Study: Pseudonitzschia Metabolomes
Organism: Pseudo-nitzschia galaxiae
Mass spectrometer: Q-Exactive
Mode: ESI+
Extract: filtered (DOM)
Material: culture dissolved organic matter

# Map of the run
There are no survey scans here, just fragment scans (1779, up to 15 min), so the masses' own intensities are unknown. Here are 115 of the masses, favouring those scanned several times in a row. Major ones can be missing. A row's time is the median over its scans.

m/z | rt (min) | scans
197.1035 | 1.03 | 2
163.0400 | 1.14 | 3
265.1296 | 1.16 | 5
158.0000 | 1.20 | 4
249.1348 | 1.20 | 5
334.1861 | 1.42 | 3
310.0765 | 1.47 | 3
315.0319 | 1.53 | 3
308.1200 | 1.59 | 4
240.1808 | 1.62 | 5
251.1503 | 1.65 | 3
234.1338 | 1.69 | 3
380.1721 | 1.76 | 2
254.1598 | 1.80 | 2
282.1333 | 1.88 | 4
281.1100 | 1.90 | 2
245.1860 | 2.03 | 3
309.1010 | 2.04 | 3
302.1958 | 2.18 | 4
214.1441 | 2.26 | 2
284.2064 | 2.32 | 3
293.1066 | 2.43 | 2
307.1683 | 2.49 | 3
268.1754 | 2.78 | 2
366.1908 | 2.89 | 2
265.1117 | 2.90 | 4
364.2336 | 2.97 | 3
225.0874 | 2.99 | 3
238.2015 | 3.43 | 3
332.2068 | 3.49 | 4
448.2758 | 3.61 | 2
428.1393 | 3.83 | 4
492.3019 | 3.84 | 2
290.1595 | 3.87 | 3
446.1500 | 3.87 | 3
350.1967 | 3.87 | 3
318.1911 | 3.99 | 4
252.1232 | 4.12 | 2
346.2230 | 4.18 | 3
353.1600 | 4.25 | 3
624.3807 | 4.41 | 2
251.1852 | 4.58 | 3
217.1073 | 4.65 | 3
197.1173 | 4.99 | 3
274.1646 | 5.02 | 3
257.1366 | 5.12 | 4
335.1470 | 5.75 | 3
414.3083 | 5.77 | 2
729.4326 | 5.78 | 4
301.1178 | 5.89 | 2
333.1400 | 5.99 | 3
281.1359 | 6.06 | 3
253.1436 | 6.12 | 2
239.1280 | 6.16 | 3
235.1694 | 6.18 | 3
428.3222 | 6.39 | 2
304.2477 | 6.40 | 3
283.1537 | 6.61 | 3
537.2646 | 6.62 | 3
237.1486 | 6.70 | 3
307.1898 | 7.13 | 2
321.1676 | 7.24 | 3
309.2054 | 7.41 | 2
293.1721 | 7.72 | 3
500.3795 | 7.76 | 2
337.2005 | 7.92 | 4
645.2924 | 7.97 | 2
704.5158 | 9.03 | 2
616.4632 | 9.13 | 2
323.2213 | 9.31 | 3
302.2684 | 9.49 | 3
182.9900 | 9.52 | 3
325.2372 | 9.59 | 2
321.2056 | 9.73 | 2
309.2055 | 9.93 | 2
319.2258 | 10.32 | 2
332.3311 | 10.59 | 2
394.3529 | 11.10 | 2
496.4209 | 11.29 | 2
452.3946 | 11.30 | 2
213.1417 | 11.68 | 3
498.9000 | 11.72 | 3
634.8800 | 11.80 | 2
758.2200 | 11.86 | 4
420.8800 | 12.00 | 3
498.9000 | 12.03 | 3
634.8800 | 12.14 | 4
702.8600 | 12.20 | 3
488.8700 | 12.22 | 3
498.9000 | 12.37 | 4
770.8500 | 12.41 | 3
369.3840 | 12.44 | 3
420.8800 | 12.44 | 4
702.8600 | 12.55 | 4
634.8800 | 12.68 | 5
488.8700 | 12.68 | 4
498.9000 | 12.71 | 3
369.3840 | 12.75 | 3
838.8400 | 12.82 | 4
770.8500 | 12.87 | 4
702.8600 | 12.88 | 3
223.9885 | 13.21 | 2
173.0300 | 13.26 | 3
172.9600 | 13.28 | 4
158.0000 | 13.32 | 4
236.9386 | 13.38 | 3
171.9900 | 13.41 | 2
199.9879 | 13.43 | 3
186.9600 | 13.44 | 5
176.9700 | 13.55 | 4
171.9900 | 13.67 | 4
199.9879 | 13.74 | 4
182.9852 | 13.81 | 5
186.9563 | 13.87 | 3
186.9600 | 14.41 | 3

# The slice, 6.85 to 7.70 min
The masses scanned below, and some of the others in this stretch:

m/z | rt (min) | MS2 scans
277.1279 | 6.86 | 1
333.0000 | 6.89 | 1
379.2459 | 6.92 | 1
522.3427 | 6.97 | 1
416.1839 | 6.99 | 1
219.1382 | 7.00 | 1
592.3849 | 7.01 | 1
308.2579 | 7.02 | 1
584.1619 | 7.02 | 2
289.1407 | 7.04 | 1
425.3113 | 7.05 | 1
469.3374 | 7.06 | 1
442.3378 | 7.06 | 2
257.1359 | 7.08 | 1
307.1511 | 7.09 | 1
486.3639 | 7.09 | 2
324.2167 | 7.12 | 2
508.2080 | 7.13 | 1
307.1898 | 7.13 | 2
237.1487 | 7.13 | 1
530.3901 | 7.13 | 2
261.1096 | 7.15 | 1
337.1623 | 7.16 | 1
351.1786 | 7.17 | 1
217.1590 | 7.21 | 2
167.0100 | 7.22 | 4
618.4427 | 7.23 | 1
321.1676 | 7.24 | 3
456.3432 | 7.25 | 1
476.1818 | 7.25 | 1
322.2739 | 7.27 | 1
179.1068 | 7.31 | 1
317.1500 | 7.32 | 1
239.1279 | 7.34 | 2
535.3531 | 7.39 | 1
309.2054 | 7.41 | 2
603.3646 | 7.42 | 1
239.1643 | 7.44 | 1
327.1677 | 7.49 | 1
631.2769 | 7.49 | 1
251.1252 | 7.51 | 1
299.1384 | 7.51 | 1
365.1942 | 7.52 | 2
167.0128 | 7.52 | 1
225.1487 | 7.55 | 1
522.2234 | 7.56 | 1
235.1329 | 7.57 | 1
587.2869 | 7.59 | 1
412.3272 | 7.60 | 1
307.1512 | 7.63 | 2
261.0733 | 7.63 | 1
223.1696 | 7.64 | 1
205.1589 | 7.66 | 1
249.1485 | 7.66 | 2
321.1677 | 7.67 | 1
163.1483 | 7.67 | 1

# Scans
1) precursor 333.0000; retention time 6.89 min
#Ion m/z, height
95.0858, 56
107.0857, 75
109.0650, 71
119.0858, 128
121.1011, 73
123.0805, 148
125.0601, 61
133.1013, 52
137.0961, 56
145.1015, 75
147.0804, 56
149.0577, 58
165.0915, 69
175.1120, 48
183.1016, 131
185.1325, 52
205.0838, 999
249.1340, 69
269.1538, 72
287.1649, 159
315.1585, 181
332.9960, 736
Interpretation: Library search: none. No confident formula. Small ions: 125.0601 C7H9O2+, 121.1011 C9H13+, 119.0858 C9H11+, 109.0650 C7H9O+, 107.0857 C8H11+.

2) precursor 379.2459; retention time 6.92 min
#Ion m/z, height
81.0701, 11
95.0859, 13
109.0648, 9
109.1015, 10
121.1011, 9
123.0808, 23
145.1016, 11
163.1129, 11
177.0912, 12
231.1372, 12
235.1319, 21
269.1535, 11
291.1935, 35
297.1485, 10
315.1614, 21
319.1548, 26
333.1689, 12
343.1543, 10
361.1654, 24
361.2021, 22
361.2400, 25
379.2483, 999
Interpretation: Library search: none. No confident formula. Small ions: 145.1016 C11H13+, 123.0808 C8H11O+, 109.1015 C8H13+, 95.0859 C7H11+, 81.0701 C6H9+.

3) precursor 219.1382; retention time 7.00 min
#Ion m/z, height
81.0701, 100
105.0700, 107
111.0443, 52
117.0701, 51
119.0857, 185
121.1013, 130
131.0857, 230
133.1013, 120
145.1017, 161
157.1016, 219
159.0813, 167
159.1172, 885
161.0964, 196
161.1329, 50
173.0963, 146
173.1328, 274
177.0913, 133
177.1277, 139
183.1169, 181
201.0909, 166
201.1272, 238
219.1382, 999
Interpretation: The ion is C14H19O2+. This scan alone may not settle the call.

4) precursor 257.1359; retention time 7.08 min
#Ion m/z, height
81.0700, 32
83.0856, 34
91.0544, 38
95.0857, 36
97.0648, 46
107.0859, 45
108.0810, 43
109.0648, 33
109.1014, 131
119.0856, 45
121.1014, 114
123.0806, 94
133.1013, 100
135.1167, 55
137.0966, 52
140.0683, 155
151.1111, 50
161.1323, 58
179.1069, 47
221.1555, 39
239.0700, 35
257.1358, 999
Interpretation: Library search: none. No confident formula. Small ions: 133.1013 C10H13+, 121.1014 C9H13+, 119.0856 C9H11+, 108.0810 C7H10N+, 107.0859 C8H11+.

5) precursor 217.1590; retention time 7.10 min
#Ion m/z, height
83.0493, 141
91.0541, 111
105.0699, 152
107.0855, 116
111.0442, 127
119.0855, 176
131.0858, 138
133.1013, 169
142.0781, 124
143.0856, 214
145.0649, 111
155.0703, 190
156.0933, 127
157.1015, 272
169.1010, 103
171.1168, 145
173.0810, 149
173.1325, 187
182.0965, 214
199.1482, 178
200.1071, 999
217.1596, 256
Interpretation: Fragments: 157.1015 C12H13+, 143.0856 C11H11+. The ion is C15H21O+.

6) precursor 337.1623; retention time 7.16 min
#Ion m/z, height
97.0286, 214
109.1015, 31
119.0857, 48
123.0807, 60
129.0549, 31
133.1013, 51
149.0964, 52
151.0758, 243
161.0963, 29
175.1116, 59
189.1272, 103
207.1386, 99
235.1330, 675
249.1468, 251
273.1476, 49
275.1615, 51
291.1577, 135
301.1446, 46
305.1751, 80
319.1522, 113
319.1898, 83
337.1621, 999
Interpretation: Peaks explained: 249.1468 C13H22NaO3+, 235.1330 C14H19O3+. Likely formula C16H26O6 ([M+Na]+, ion C16H26NaO6+).

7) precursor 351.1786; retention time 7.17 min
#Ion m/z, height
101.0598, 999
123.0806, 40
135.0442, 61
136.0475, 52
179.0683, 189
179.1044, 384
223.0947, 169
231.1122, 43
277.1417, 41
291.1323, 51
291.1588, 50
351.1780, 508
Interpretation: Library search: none. No confident formula. Small ions: 101.0598 C5H9O2+.

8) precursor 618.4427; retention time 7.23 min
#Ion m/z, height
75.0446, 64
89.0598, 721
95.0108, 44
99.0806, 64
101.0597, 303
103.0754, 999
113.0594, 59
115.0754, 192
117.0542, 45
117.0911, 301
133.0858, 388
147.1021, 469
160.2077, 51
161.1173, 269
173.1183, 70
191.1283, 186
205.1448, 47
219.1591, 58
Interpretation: Peaks explained: 147.1021 C7H15O3+, 103.0754 C5H11O2+, 89.0598 C4H9O2+. Likely formula C29H60O12 ([M+NH4]+, ion C29H64NO12+). Likely class: Organooxygen compounds.

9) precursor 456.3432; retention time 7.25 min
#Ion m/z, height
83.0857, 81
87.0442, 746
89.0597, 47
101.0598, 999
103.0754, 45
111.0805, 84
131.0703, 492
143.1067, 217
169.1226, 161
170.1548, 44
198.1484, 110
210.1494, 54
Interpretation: The ion is C24H46N3O5+. This scan alone may not settle the call.

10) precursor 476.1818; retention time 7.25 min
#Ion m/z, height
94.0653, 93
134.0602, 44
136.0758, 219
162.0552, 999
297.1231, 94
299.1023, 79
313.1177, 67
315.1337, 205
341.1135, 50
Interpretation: Fragment formulas: 162.0552 C9H8NO2+, 136.0758 C8H10NO+. Best ion formula, uncertain: C26H26N3O6+.

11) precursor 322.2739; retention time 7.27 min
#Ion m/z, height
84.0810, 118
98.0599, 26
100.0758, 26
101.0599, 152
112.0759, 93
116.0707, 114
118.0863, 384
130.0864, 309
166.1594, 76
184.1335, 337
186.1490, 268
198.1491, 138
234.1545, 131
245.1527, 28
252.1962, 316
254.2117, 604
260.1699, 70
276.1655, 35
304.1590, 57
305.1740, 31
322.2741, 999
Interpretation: Assigned product ions: 254.2117 C15H28NO2+, 118.0863 C5H12NO2+. Likely formula C20H35NO2 ([M+H]+, ion C20H36NO2+).

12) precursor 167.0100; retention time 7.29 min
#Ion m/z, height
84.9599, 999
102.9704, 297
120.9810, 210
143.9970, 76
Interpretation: Probably not a sample metabolite as such: calcium adduct ion, CaC3H8N2O2Na+.

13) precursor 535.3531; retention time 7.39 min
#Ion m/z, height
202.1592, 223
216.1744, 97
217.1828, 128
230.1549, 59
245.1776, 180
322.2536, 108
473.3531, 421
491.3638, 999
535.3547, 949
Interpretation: Assigned product ions: 491.3638 C32H47N2O2+, 473.3531 C32H45N2O+, 322.2536 C23H32N+, 202.1592 C14H20N+. Best ion formula, uncertain: C33H47N2O4+.

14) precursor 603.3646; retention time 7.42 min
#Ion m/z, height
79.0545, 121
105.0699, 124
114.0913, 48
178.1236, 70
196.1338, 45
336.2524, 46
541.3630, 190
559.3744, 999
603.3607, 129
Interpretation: Best ion formula, uncertain: C33H51N2O8+. Another ion of the same compound would help confirm this.

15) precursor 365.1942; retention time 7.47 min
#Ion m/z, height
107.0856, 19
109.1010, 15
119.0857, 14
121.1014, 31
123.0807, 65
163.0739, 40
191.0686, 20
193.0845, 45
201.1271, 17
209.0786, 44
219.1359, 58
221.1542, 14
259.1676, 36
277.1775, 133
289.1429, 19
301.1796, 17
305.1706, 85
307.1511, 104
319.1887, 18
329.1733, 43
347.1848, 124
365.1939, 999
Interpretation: Best ion formula, uncertain: C18H30NaO6+. This scan alone may not settle the call.

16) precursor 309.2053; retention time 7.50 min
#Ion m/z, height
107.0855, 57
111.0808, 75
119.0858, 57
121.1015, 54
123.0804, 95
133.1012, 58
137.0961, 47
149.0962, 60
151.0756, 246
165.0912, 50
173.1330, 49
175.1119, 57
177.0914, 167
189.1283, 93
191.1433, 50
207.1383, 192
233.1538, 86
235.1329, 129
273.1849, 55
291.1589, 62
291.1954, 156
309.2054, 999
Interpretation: The ion is C18H29O4+. This scan alone may not settle the call.

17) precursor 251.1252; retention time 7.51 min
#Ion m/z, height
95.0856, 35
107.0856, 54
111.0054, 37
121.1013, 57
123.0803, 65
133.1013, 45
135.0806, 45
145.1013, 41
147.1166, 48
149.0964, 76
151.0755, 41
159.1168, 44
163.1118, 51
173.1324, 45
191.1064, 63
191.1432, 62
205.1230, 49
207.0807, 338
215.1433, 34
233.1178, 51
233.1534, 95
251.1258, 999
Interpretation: Likely formula C12H20O4 ([M+Na]+, ion C12H20NaO4+). This scan alone may not settle the call.

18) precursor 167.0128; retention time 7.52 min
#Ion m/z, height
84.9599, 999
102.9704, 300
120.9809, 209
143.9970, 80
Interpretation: Likely inorganic or metal-containing ion.

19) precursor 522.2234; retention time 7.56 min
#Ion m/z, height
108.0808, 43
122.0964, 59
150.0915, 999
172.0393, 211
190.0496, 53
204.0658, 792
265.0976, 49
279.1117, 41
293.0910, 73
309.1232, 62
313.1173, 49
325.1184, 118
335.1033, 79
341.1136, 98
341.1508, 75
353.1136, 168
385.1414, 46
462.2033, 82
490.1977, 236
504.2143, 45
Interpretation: Assigned ions: 490.1977 C27H28N3O6+, 204.0658 C11H10NO3+, 172.0393 C10H6NO2+, 150.0915 C9H12NO+. Likely formula C28H31N3O7 ([M+H]+, ion C28H32N3O7+).

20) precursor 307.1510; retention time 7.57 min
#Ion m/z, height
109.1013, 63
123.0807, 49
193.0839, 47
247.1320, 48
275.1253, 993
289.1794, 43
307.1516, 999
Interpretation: Likely formula C15H24O5 ([M+Na]+, ion C15H24NaO5+). This scan alone may not settle the call.

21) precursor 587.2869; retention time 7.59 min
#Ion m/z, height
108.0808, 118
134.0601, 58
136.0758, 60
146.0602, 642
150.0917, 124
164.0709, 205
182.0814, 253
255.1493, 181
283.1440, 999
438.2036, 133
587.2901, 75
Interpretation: Fragment formulas: 438.2036 C24H28N3O5+, 283.1440 C17H19N2O2+, 255.1493 C16H19N2O+, 182.0814 C9H12NO3+, 164.0709 C9H10NO2+, 146.0602 C9H8NO+. Likely formula C33H38N4O6 ([M+H]+, ion C33H39N4O6+). Likely class: Tetrapyrroles and derivatives.
Chance of each structure for C33H38N4O6 [M+H]+: C=CC1=C(C)C(Cc2[nH]c(C3CC(=O)c4c3[nH]c(Cc3[nH]c(C=O)c(C)c3CCO)c4C)c(CCC(=O)O)c2C)NC1=O: 12%; something else: 88%

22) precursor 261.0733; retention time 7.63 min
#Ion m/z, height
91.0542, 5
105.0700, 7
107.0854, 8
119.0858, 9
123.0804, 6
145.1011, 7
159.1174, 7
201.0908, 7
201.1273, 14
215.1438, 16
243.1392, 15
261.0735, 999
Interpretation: Best ion formula, uncertain: C12H14NaO5+. This scan alone may not settle the call.

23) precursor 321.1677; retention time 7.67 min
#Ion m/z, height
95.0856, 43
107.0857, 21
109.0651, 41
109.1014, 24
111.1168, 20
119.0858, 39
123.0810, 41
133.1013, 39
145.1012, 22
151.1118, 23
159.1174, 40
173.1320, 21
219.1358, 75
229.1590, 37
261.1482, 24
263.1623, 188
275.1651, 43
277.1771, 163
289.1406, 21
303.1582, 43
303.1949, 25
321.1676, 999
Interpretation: Likely formula C16H26O5 ([M+Na]+, ion C16H26NaO5+).

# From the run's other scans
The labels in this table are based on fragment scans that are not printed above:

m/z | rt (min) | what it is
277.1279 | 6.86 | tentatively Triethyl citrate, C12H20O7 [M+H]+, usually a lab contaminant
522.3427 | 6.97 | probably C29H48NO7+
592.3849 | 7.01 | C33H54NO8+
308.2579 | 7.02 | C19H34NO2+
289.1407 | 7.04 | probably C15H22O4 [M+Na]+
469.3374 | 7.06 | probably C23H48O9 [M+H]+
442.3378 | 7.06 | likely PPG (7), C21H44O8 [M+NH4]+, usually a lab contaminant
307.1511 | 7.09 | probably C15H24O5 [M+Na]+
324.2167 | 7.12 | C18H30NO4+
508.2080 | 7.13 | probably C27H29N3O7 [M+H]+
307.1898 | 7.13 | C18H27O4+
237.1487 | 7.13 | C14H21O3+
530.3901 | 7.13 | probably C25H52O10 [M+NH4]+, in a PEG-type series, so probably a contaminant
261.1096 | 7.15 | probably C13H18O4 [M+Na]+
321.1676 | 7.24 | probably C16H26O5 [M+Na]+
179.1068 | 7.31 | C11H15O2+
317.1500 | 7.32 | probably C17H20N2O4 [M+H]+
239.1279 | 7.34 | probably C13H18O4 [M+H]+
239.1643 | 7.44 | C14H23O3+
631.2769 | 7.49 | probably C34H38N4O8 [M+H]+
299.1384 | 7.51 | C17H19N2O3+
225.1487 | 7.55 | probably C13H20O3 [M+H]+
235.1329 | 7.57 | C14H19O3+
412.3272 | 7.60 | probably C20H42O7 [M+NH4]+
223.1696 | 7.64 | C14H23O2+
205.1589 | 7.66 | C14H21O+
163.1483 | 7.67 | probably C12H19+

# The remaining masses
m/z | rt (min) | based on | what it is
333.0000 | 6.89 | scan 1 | unlabelled
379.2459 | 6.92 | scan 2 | unlabelled
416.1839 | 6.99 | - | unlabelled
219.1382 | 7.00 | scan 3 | probably C14H19O2+
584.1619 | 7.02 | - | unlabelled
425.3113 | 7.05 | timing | probably [M+H]+ of the molecule that gives 442.3378 (likely PPG (7)), usually a lab contaminant
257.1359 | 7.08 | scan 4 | unlabelled
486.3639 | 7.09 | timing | probably [M+NH4]+ of the molecule that gives 469.3374 (C23H48O9)
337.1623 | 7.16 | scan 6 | probably C16H26O6 [M+Na]+
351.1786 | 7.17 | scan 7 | unlabelled
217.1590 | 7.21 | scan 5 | C15H21O+
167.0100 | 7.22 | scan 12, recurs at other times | probably a calcium adduct ion (perhaps background, or a peak's tail)
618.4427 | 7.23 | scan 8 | probably C29H60O12 [M+NH4]+, in a PEG-type series, so probably a contaminant
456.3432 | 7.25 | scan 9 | probably C24H46N3O5+
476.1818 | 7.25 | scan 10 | tentatively C26H26N3O6+
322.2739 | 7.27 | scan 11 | probably C20H35NO2 [M+H]+
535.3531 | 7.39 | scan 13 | tentatively C33H47N2O4+
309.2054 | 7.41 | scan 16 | probably C18H29O4+
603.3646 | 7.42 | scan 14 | tentatively C33H51N2O8+
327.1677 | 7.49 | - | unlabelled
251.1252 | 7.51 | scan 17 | probably C12H20O4 [M+Na]+
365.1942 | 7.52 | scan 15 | tentatively C18H30NaO6+
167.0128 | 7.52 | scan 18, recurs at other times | probably an inorganic or metal-containing ion (perhaps background, or a peak's tail)
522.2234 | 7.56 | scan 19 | probably C28H31N3O7 [M+H]+
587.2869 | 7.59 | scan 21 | probably C33H38N4O6 [M+H]+
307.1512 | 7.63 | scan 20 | probably C15H24O5 [M+Na]+
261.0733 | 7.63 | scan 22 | tentatively C12H14NaO5+
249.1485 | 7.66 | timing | probably [M+H-2H2O]+ of the molecule that gives 307.1512 (C15H24O5)
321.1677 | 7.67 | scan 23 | probably C16H26O5 [M+Na]+

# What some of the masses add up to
- At 7.06 min, 2 masses probably come from one molecule, C23H48O9: 469.3374 [M+H]+ and 486.3639 [M+NH4]+.
- At 7.06 min, 2 masses probably come from one molecule, likely PPG (7) (C21H44O8), usually a lab contaminant: 442.3378 [M+NH4]+ and 425.3113 [M+H]+.
- At 7.63 min, 2 masses probably come from one molecule, C15H24O5: 307.1512 [M+Na]+ and 249.1485 [M+H-2H2O]+.